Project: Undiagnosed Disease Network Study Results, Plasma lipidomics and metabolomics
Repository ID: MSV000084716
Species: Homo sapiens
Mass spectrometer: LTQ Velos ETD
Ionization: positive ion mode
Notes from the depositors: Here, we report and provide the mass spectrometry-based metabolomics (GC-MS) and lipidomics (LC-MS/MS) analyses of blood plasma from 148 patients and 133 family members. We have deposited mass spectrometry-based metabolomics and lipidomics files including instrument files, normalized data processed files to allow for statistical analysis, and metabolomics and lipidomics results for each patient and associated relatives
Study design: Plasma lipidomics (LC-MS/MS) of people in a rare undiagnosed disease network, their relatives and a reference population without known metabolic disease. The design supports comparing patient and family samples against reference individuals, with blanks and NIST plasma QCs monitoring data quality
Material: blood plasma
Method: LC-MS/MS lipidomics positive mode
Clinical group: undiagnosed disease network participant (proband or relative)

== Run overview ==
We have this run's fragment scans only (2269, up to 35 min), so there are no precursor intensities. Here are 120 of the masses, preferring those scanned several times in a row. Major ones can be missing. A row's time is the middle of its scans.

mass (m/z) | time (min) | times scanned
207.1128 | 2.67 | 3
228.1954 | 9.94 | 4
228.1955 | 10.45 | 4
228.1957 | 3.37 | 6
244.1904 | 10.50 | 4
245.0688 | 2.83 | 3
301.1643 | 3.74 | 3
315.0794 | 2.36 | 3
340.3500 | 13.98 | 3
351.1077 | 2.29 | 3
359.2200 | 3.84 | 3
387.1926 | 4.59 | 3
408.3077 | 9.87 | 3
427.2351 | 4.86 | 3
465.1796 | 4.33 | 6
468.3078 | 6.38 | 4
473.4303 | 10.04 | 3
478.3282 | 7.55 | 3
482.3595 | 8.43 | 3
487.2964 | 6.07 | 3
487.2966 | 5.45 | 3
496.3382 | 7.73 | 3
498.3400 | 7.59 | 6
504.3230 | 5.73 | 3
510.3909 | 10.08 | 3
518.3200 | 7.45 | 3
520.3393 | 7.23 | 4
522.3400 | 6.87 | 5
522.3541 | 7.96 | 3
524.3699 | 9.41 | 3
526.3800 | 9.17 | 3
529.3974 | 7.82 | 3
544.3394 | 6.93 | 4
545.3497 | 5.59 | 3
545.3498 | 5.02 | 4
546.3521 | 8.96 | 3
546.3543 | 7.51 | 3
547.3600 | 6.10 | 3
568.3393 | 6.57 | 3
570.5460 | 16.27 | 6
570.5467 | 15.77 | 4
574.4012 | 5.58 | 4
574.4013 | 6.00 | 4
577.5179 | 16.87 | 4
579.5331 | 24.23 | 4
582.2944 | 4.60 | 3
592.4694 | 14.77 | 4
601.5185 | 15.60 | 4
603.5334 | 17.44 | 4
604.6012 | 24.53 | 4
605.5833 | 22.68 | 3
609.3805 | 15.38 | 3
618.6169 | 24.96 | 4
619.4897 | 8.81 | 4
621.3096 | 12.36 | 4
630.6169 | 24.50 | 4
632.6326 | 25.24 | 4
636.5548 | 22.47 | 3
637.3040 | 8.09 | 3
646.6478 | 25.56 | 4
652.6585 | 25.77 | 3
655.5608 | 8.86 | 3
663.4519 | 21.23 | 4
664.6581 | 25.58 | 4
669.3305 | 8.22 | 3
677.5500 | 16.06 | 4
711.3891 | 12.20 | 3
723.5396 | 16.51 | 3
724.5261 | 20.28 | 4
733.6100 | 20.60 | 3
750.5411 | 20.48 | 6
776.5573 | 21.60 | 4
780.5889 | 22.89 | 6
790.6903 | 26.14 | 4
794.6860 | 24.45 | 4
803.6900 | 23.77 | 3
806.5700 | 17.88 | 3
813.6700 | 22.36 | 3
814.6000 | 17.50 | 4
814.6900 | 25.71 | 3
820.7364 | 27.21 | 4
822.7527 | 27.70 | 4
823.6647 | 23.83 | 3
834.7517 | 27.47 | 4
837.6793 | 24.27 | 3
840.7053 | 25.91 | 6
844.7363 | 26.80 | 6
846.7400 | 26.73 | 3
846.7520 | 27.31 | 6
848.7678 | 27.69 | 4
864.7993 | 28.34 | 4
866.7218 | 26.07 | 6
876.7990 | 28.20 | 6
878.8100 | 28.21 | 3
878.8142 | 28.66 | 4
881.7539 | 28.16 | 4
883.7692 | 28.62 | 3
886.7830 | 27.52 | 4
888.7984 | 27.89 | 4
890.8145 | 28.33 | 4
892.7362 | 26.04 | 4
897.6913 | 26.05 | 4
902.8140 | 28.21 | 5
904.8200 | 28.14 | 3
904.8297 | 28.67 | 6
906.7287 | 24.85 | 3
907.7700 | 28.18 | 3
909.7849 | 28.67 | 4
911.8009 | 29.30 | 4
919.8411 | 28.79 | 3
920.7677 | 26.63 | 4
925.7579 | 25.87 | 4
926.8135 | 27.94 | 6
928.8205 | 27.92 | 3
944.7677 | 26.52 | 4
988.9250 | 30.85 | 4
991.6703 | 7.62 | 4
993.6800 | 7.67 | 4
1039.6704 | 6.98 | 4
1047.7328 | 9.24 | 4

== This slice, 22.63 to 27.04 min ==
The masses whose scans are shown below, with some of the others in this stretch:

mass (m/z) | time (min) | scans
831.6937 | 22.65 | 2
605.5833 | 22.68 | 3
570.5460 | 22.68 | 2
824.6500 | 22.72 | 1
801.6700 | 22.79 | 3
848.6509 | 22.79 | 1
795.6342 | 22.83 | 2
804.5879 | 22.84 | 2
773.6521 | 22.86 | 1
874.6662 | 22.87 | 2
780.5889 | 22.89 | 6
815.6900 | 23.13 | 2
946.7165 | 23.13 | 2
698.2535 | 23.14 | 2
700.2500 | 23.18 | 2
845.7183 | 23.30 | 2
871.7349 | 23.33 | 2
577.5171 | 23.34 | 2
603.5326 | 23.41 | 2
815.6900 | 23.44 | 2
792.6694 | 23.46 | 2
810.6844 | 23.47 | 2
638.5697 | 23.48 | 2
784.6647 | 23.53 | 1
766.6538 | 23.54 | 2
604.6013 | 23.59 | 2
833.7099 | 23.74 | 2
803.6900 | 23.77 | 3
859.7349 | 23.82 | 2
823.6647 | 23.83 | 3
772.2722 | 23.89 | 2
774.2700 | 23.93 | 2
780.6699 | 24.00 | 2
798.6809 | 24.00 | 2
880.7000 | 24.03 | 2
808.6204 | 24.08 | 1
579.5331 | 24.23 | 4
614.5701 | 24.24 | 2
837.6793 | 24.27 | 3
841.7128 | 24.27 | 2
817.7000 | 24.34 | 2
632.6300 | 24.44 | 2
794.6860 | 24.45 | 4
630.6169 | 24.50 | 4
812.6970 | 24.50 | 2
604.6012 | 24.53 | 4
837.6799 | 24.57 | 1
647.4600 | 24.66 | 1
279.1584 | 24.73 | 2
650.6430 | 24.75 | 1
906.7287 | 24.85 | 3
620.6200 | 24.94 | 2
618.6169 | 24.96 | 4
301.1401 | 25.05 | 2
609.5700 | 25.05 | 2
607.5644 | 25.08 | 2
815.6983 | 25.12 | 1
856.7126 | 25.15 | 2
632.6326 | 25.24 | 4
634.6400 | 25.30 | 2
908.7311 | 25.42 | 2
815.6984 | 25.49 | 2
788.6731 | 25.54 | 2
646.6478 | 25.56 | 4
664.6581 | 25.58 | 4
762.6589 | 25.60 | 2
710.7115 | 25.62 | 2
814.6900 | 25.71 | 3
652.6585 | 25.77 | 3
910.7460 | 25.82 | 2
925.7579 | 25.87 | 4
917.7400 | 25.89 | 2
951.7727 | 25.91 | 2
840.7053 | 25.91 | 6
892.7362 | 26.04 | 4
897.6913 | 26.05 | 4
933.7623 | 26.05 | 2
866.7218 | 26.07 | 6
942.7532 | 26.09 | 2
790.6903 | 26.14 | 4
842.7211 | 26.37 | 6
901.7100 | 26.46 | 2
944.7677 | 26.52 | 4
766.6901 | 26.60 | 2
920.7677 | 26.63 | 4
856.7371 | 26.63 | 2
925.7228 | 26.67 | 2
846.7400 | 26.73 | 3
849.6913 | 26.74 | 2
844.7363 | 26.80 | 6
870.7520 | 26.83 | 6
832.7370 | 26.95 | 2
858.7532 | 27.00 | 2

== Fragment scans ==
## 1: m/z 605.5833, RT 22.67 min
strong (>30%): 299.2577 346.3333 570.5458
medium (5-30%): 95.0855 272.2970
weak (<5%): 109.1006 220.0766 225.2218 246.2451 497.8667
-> Mass differences fit H2O + NH3 to 570.5458. By mass alone: 95.0855 C7H11+.

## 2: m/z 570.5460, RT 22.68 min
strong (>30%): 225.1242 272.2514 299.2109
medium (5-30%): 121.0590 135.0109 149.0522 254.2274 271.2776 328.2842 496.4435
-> Ion formula probably C35H72NO4+. This scan alone may not settle the call.

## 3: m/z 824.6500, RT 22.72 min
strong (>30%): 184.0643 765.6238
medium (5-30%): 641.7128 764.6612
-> Ion C48H91NO7P+, likely [M+H-H2O]+ of C48H92NO8P; structure open. This scan alone may not settle the call. Estimated probability 0.73.

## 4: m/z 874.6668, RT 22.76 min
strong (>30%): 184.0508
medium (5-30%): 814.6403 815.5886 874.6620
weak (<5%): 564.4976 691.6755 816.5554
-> Ion formula probably C52H93NO7P+. This scan alone may not settle the call. Estimated probability 0.79.
Peak assignments:
  m/z 184.0508 C12H8O2+•
  m/z 564.4976 C35H66NO4+
  m/z 874.6620 C52H93NO7P+ precursor

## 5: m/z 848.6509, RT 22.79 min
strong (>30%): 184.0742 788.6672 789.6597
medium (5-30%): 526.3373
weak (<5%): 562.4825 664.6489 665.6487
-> Lipid: PC O-42:6 (C50H90NO7P, [M+H]+).

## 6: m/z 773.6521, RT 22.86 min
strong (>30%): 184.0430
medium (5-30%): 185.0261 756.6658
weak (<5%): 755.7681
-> Probably PE-Cer 42:1;O2, C44H89N2O6P, as [M+H]+. This scan alone may not settle the call. Estimated probability 0.75.

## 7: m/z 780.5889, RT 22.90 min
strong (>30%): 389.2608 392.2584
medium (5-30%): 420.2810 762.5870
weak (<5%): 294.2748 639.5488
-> Ion formula probably C45H83NO7P+. Estimated probability 0.61.
Peak assignments:
  m/z 392.2584 C26H34NO2+

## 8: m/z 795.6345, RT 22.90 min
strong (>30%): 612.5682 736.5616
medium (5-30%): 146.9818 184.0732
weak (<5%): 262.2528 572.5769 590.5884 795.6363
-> Appears at about the same time as scan 6, and together they fit one molecule, C44H89N2O6P, as [M+H]+ there and [M+Na]+ here. That would make the ion C44H89N2NaO6P+.
Peak assignments:
  m/z 146.9818 C2H5NaO4P+
  m/z 736.5616 C41H80NNaO6P+ (C3H9N lost)
  m/z 795.6363 C44H89N2NaO6P+ precursor

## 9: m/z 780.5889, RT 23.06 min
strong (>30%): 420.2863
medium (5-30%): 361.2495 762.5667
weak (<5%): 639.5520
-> Composition C45H83NO7P+; not identified further. Estimated probability 0.96. Likely class: Glycerophospholipids. This scan alone may not settle the call.
Peak assignments:
  m/z 361.2495 C19H38O4P+
  m/z 420.2863 C21H43NO5P+

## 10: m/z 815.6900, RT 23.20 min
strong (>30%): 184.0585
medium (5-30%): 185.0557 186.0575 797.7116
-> Ion formula probably C47H94N2O6P+. What was isolated is the M+2 isotope of that ion.

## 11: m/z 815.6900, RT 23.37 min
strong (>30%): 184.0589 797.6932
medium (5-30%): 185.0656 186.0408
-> Ion formula probably C47H94N2O6P+. What was isolated is the M+2 isotope of that ion.

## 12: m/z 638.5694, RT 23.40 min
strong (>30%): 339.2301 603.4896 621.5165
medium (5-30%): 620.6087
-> Composition C39H76NO5+; not identified further. This scan alone may not settle the call. Some main peaks are unassigned, so the spectrum may be mixed.

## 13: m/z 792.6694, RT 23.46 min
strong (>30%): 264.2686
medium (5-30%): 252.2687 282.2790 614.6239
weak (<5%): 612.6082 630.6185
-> Probably HexCer 42:2;O2, C48H91NO8, as [M+H-H2O]+. Estimated probability 0.82.
Peak assignments:
  m/z 252.2687 C17H34N+
  m/z 264.2686 C18H34N+
  m/z 282.2790 C18H36NO+
  m/z 614.6239 C42H80NO+

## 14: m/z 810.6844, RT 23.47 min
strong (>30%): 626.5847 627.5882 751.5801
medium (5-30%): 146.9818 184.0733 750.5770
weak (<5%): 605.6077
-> Ion formula probably C48H92NO8+.

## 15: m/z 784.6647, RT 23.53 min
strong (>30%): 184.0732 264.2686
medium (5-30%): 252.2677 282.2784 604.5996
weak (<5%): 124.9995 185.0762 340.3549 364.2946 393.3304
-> Fragments are those of a hexosylceramide. Mass fits HexCer 18:1;O2/22:0, C46H89NO8, as [M+H]+.
Peak assignments:
  m/z 252.2677 C17H34N+
  m/z 264.2686 C18H34N+
  m/z 282.2784 C18H36NO+
  m/z 604.5996 C40H78NO2+

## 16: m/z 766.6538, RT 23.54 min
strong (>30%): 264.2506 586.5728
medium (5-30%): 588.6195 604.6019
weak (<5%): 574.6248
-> Ion formula probably C46H88NO7+.

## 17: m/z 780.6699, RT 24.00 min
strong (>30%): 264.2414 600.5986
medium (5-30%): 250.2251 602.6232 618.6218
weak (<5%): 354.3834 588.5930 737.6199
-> Ion formula probably C47H90NO7+. Some main peaks are unassigned, so the spectrum may be mixed.

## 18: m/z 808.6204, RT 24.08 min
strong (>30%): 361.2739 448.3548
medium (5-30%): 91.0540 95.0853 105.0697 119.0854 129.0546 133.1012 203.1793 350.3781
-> Composition C47H87NO7P+; not identified further. Estimated probability 0.99.
Peak assignments:
  m/z 91.0540 C7H7+
  m/z 95.0853 C7H11+
  m/z 105.0697 C8H9+
  m/z 119.0854 C9H11+
  m/z 129.0546 C6H9O3+
  m/z 133.1012 C10H13+
  m/z 203.1793 C15H23+
  m/z 350.3781 C24H48N+
  m/z 361.2739 C23H37O3+
  m/z 448.3548 C24H51NO4P+

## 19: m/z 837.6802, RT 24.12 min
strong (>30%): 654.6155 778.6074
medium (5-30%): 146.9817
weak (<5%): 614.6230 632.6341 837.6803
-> Probably SM 42:1;O2, C47H95N2O6P, as [M+Na]+. Estimated probability 0.83.
Peak assignments:
  m/z 146.9817 C2H5NaO4P+
  m/z 778.6074 C44H86NNaO6P+ (C3H9N lost)
  m/z 837.6803 C47H95N2NaO6P+ precursor

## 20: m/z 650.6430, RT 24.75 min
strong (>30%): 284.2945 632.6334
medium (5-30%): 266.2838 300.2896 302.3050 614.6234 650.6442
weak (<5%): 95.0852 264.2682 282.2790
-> Composition C42H84NO3+; not identified further. Estimated probability 1.00.
Peak assignments:
  m/z 266.2838 C18H36N+
  m/z 282.2790 C18H36NO+
  m/z 284.2945 C18H38NO+
  m/z 300.2896 C18H38NO2+
  m/z 302.3050 C18H40NO2+
  m/z 614.6234 C42H80NO+ (2 H2O lost)
  m/z 632.6334 C42H82NO2+ (H2O lost)
  m/z 650.6442 C42H84NO3+ precursor

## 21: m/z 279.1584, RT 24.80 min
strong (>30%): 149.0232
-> Ion C16H23O4+, likely [M+H]+ of C16H22O4; structure open. Estimated probability 0.75. Likely class: Benzene and substituted derivatives.
Possible structures for C16H22O4 [M+H]+ (probability):
  Dibutyl phthalate, CCCCOC(=O)c1ccccc1C(=O)OCCCC 8%
  Octyl hydrogen phthalate, CCCCCCCCOC(=O)c1ccccc1C(=O)O 7%
  Diisobutyl phthalate, CC(C)COC(=O)c1ccccc1C(=O)OCC(C)C 7%
  1-O-ethyl 2-O-(2-ethylbutyl) benzene-1,2-dicarboxylate, CCOC(=O)c1ccccc1C(=O)OCC(CC)CC (in silico) 3%
  something else 75%
Peak assignments:
  m/z 149.0232 C8H5O3+

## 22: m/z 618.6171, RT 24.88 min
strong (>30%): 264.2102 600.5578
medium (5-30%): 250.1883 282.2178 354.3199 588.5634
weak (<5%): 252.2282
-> Composition C41H80NO2+; not identified further. This scan alone may not settle the call. Some main peaks are unassigned, so the spectrum may be mixed.

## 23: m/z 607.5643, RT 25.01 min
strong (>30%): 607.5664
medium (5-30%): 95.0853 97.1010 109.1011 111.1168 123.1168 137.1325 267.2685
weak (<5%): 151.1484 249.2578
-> Composition C39H75O4+; not identified further. Estimated probability 1.00.
Peak assignments:
  m/z 95.0853 C7H11+
  m/z 97.1010 C7H13+
  m/z 109.1011 C8H13+
  m/z 111.1168 C8H15+
  m/z 123.1168 C9H15+
  m/z 137.1325 C10H17+
  m/z 151.1484 C11H19+
  m/z 249.2578 C18H33+
  m/z 267.2685 C18H35O+
  m/z 607.5664 C39H75O4+ precursor

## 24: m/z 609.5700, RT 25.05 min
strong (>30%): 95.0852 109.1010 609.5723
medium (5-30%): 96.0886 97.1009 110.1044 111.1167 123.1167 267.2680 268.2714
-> Ion formula probably C39H75O4+. What was isolated is the M+2 isotope of that ion. Estimated probability 0.57.

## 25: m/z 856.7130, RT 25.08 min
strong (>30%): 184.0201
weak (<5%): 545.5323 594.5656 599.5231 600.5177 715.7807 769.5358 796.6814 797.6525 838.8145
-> Ion formula probably C50H99NO7P+. This scan alone may not settle the call. Some main peaks are unassigned, so the spectrum may be mixed.

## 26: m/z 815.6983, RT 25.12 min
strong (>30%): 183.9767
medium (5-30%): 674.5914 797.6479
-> Ion formula probably C47H96N2O6P+.

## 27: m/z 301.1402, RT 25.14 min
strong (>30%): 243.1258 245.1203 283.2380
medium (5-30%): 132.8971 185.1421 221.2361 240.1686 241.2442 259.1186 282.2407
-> Ion formula probably C16H22NaO4+. Some main peaks are unassigned, so the spectrum may be mixed.

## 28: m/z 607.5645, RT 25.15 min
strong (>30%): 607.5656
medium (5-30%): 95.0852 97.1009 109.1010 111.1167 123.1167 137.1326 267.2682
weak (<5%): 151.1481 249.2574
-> Composition C39H75O4+; not identified further. Estimated probability 1.00. Likely class: Glycerolipids.
Peak assignments:
  m/z 95.0852 C7H11+
  m/z 97.1009 C7H13+
  m/z 109.1010 C8H13+
  m/z 111.1167 C8H15+
  m/z 123.1167 C9H15+
  m/z 137.1326 C10H17+
  m/z 151.1481 C11H19+
  m/z 249.2574 C18H33+
  m/z 267.2682 C18H35O+
  m/z 607.5656 C39H75O4+ precursor

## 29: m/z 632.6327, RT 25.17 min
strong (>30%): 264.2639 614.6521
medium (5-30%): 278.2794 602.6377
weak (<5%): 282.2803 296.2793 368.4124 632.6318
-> Ion formula probably C42H82NO2+. Some main peaks are unassigned, so the spectrum may be mixed.

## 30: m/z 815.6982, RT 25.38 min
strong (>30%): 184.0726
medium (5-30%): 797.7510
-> SM 42:1;O2, C47H95N2O6P, [M+H]+; sphingomyelin by its class-specific fragments.
Peak assignments:
  m/z 184.0726 C5H15NO4P+

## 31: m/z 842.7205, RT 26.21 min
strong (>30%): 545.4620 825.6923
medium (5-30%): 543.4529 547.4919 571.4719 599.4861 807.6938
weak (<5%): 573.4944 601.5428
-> Ion C53H96NO6+, likely [M+NH4]+ of C53H92O6; structure open. Estimated probability 0.94.
Peak assignments:
  m/z 547.4919 C32H67O6+
  m/z 571.4719 C37H63O4+
  m/z 825.6923 C53H93O6+ (NH3 lost)

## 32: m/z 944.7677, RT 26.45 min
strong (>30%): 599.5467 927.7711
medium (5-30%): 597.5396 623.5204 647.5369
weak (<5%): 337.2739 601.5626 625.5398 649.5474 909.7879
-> Composition C61H102NO6+; not identified further. Estimated probability 0.99. Likely class: Glycerolipids.
Peak assignments:
  m/z 337.2739 C21H37O3+
  m/z 597.5396 C44H69+
  m/z 623.5204 C45H67O+
  m/z 625.5398 C38H73O6+
  m/z 647.5369 C44H71O3+

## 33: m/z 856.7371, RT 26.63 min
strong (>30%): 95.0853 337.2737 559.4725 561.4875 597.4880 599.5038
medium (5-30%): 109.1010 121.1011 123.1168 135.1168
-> [M+NH4]+ of TG 51:5, C54H94O6 (rule-based lipid annotation). Only the total of carbons and double bonds is known.
Peak assignments:
  m/z 95.0853 C7H11+
  m/z 109.1010 C8H13+
  m/z 121.1011 C9H13+
  m/z 123.1168 C9H15+
  m/z 135.1168 C10H15+
  m/z 337.2737 C21H37O3+
  m/z 559.4725 C36H63O4+
  m/z 561.4875 C36H65O4+
  m/z 597.4880 C39H65O4+
  m/z 599.5038 C39H67O4+

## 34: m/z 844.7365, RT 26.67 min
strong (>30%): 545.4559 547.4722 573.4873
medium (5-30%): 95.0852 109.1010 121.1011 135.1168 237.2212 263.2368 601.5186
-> Level 3: TG 50:4 | C53H94O6 | [M+NH4]+. Sum composition; the individual chains are not resolved.
Peak assignments:
  m/z 95.0852 C7H11+
  m/z 109.1010 C8H13+
  m/z 121.1011 C9H13+
  m/z 135.1168 C10H15+
  m/z 237.2212 C16H29O+
  m/z 263.2368 C18H31O+
  m/z 545.4559 C35H61O4+
  m/z 547.4722 C35H63O4+
  m/z 573.4873 C37H65O4+
  m/z 601.5186 C39H69O4+

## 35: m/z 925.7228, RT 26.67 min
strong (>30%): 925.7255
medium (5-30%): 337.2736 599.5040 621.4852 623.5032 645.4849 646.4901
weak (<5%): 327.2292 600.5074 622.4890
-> Ion C59H98NaO6+, likely [M+Na]+ of C59H98O6; structure open. Estimated probability 0.95. Likely class: Glycerolipids.
Peak assignments:
  m/z 327.2292 C20H32NaO2+
  m/z 337.2736 C21H37O3+
  m/z 599.5040 C39H67O4+
  m/z 925.7255 C59H98NaO6+ precursor

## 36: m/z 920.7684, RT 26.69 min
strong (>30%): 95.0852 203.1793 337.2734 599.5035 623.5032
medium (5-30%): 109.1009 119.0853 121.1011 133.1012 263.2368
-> Elutes with scan 35, and the two masses fit one molecule, C59H98O6, as [M+Na]+ there and [M+NH4]+ here. Level 3: TG 56:8 | C59H98O6 | [M+NH4]+.
Peak assignments:
  m/z 95.0852 C7H11+
  m/z 109.1009 C8H13+
  m/z 119.0853 C9H11+
  m/z 121.1011 C9H13+
  m/z 133.1012 C10H13+
  m/z 203.1793 C15H23+
  m/z 263.2368 C18H31O+
  m/z 337.2734 C21H37O3+
  m/z 599.5035 C39H67O4+
  m/z 623.5032 C41H67O4+

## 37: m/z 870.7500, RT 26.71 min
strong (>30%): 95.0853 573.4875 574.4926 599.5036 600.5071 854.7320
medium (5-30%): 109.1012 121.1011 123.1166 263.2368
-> Lipid: TG 52:5 (C55H96O6, [M+NH4]+).
Peak assignments:
  m/z 95.0853 C7H11+
  m/z 109.1012 C8H13+
  m/z 121.1011 C9H13+
  m/z 123.1166 C9H15+
  m/z 263.2368 C18H31O+
  m/z 573.4875 C37H65O4+
  m/z 599.5036 C39H67O4+
  m/z 854.7320 C55H98O6+•

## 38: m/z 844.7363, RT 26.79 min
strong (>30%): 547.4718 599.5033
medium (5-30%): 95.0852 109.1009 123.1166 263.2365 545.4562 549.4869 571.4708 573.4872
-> [M+NH4]+ of TG 50:4, C53H94O6 (rule-based lipid annotation).
Peak assignments:
  m/z 95.0852 C7H11+
  m/z 109.1009 C8H13+
  m/z 123.1166 C9H15+
  m/z 263.2365 C18H31O+
  m/z 545.4562 C35H61O4+
  m/z 547.4718 C35H63O4+
  m/z 549.4869 C35H65O4+
  m/z 571.4708 C37H63O4+
  m/z 573.4872 C37H65O4+
  m/z 599.5033 C39H67O4+

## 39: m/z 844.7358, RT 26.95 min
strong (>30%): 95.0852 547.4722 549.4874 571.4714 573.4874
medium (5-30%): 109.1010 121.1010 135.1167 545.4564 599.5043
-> Level 3: TG 50:4 | C53H94O6 | [M+NH4]+.
Peak assignments:
  m/z 95.0852 C7H11+
  m/z 109.1010 C8H13+
  m/z 121.1010 C9H13+
  m/z 135.1167 C10H15+
  m/z 545.4564 C35H61O4+
  m/z 547.4722 C35H63O4+
  m/z 549.4874 C35H65O4+
  m/z 571.4714 C37H63O4+
  m/z 573.4874 C37H65O4+
  m/z 599.5043 C39H67O4+

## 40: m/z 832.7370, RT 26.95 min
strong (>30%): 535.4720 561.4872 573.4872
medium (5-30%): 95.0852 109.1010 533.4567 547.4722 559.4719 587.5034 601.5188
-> triacylglycerol; TG 49:3; C52H94O6; [M+NH4]+.
Peak assignments:
  m/z 95.0852 C7H11+
  m/z 109.1010 C8H13+
  m/z 533.4567 C34H61O4+
  m/z 535.4720 C34H63O4+
  m/z 547.4722 C35H63O4+
  m/z 559.4719 C36H63O4+
  m/z 561.4872 C36H65O4+
  m/z 573.4872 C37H65O4+
  m/z 587.5034 C38H67O4+
  m/z 601.5188 C39H69O4+

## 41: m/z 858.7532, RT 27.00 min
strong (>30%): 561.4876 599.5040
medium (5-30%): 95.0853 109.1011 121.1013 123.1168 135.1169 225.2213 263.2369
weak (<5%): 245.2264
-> Level 3: TG 51:4 | C54H96O6 | [M+NH4]+. Sum composition; the individual chains are not resolved.
Peak assignments:
  m/z 95.0853 C7H11+
  m/z 109.1011 C8H13+
  m/z 121.1013 C9H13+
  m/z 123.1168 C9H15+
  m/z 135.1169 C10H15+
  m/z 225.2213 C15H29O+
  m/z 245.2264 C18H29+
  m/z 263.2369 C18H31O+
  m/z 561.4876 C36H65O4+
  m/z 599.5040 C39H67O4+

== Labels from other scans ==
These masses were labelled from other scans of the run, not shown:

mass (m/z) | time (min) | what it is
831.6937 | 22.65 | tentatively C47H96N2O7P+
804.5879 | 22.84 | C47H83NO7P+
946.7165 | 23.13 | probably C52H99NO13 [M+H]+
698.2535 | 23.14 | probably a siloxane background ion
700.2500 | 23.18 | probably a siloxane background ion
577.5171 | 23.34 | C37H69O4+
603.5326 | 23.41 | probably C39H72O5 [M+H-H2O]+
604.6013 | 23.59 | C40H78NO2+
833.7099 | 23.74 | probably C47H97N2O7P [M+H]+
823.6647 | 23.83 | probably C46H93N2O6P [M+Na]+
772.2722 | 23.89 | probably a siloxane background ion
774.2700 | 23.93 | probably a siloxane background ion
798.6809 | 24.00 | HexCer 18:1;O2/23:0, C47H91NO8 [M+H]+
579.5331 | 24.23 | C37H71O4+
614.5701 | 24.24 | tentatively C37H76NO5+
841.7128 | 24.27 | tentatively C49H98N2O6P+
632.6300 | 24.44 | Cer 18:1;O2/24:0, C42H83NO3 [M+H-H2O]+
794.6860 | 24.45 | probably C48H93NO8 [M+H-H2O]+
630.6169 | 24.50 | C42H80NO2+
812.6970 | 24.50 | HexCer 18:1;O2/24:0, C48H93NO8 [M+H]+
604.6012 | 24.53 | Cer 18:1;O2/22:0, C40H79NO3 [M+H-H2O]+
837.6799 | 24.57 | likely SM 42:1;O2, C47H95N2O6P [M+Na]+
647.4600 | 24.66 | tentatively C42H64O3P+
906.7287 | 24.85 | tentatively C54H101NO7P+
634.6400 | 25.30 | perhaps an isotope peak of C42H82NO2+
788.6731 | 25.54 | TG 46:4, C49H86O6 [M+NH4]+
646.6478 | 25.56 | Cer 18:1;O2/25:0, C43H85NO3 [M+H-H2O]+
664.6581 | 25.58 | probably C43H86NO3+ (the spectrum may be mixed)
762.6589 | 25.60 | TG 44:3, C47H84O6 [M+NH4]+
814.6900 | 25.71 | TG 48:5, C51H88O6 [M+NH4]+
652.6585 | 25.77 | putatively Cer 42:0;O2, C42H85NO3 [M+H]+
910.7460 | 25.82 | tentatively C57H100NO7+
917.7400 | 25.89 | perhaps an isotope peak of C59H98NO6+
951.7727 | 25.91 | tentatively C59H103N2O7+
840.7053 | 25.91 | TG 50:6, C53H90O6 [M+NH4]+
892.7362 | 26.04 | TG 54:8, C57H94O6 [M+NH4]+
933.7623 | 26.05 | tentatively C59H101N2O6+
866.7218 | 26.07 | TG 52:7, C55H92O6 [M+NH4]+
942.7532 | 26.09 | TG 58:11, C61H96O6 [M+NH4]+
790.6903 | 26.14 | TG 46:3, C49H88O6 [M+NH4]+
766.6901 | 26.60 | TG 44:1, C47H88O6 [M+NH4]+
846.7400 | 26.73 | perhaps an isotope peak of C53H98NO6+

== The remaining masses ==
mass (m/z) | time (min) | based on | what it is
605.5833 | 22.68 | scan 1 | unknown
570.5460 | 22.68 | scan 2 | tentatively C35H72NO4+
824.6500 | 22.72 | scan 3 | probably C48H92NO8P [M+H-H2O]+
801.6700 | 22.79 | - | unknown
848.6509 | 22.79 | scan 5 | PC O-42:6, C50H90NO7P [M+H]+
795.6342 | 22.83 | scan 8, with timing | probably [M+Na]+ of the molecule that gives 773.6521 (likely PE-Cer 42:1;O2)
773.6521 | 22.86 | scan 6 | likely PE-Cer 42:1;O2, C44H89N2O6P [M+H]+
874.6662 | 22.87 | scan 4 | tentatively C52H93NO7P+
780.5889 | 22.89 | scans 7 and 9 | tentatively C45H83NO7P+
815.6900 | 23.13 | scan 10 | perhaps an isotope peak of C47H94N2O6P+
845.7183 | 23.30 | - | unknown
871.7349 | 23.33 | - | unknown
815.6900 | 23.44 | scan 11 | perhaps an isotope peak of C47H94N2O6P+
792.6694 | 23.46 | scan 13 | likely HexCer 42:2;O2, C48H91NO8 [M+H-H2O]+
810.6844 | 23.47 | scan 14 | tentatively C48H92NO8+
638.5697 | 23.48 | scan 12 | probably C39H76NO5+ (the spectrum may be mixed)
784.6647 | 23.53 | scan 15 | HexCer 18:1;O2/22:0, C46H89NO8 [M+H]+
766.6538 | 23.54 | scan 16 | tentatively C46H88NO7+
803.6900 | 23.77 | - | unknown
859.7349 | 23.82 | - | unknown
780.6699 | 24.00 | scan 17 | tentatively C47H90NO7+ (the spectrum may be mixed)
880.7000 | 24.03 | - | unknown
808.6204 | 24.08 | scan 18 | C47H87NO7P+
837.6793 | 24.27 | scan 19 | likely SM 42:1;O2, C47H95N2O6P [M+Na]+
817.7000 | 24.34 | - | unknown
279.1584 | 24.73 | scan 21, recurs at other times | probably C16H22O4 [M+H]+ (perhaps background, or a peak's tail)
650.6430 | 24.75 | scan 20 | C42H84NO3+
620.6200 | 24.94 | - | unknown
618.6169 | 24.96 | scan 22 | probably C41H80NO2+ (the spectrum may be mixed)
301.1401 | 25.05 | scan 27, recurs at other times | tentatively C16H22NaO4+ (the spectrum may be mixed) (perhaps background, or a peak's tail)
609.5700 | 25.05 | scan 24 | perhaps an isotope peak of C39H75O4+
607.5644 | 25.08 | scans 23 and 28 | C39H75O4+
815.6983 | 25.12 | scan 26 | tentatively C47H96N2O6P+
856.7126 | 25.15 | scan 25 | tentatively C50H99NO7P+ (the spectrum may be mixed)
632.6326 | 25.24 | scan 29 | tentatively C42H82NO2+ (the spectrum may be mixed)
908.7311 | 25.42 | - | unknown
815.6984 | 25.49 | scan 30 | SM 42:1;O2, C47H95N2O6P [M+H]+
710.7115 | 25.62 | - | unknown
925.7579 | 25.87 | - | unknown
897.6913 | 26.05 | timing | probably [M+Na]+ of the molecule that gives 892.7362 (TG 54:8)
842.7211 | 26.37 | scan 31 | probably C53H92O6 [M+NH4]+
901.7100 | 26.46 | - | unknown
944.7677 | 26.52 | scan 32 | C61H102NO6+
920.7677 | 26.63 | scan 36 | TG 56:8, C59H98O6 [M+NH4]+
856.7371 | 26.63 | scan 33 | TG 51:5, C54H94O6 [M+NH4]+
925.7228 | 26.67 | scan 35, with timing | probably [M+Na]+ of the molecule that gives 920.7677 (TG 56:8)
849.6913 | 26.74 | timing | probably [M+Na]+ of the molecule that gives 844.7363 (TG 50:4)
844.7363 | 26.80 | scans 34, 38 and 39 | TG 50:4, C53H94O6 [M+NH4]+
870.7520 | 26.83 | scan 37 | TG 52:5, C55H96O6 [M+NH4]+
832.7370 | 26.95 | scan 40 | TG 49:3, C52H94O6 [M+NH4]+
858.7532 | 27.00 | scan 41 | TG 51:4, C54H96O6 [M+NH4]+

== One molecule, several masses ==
- At 22.86 min, 2 masses probably come from one molecule, likely PE-Cer 42:1;O2 (C44H89N2O6P): 773.6521 [M+H]+ and 795.6342 [M+Na]+.
- At 26.04 min, 2 masses probably come from one molecule, TG 54:8 (C57H94O6): 892.7362 [M+NH4]+ and 897.6913 [M+Na]+.
- At 26.63 min, 2 masses probably come from one molecule, TG 56:8 (C59H98O6): 920.7677 [M+NH4]+ and 925.7228 [M+Na]+.
- At 26.80 min, 2 masses probably come from one molecule, TG 50:4 (C53H94O6): 844.7363 [M+NH4]+ and 849.6913 [M+Na]+.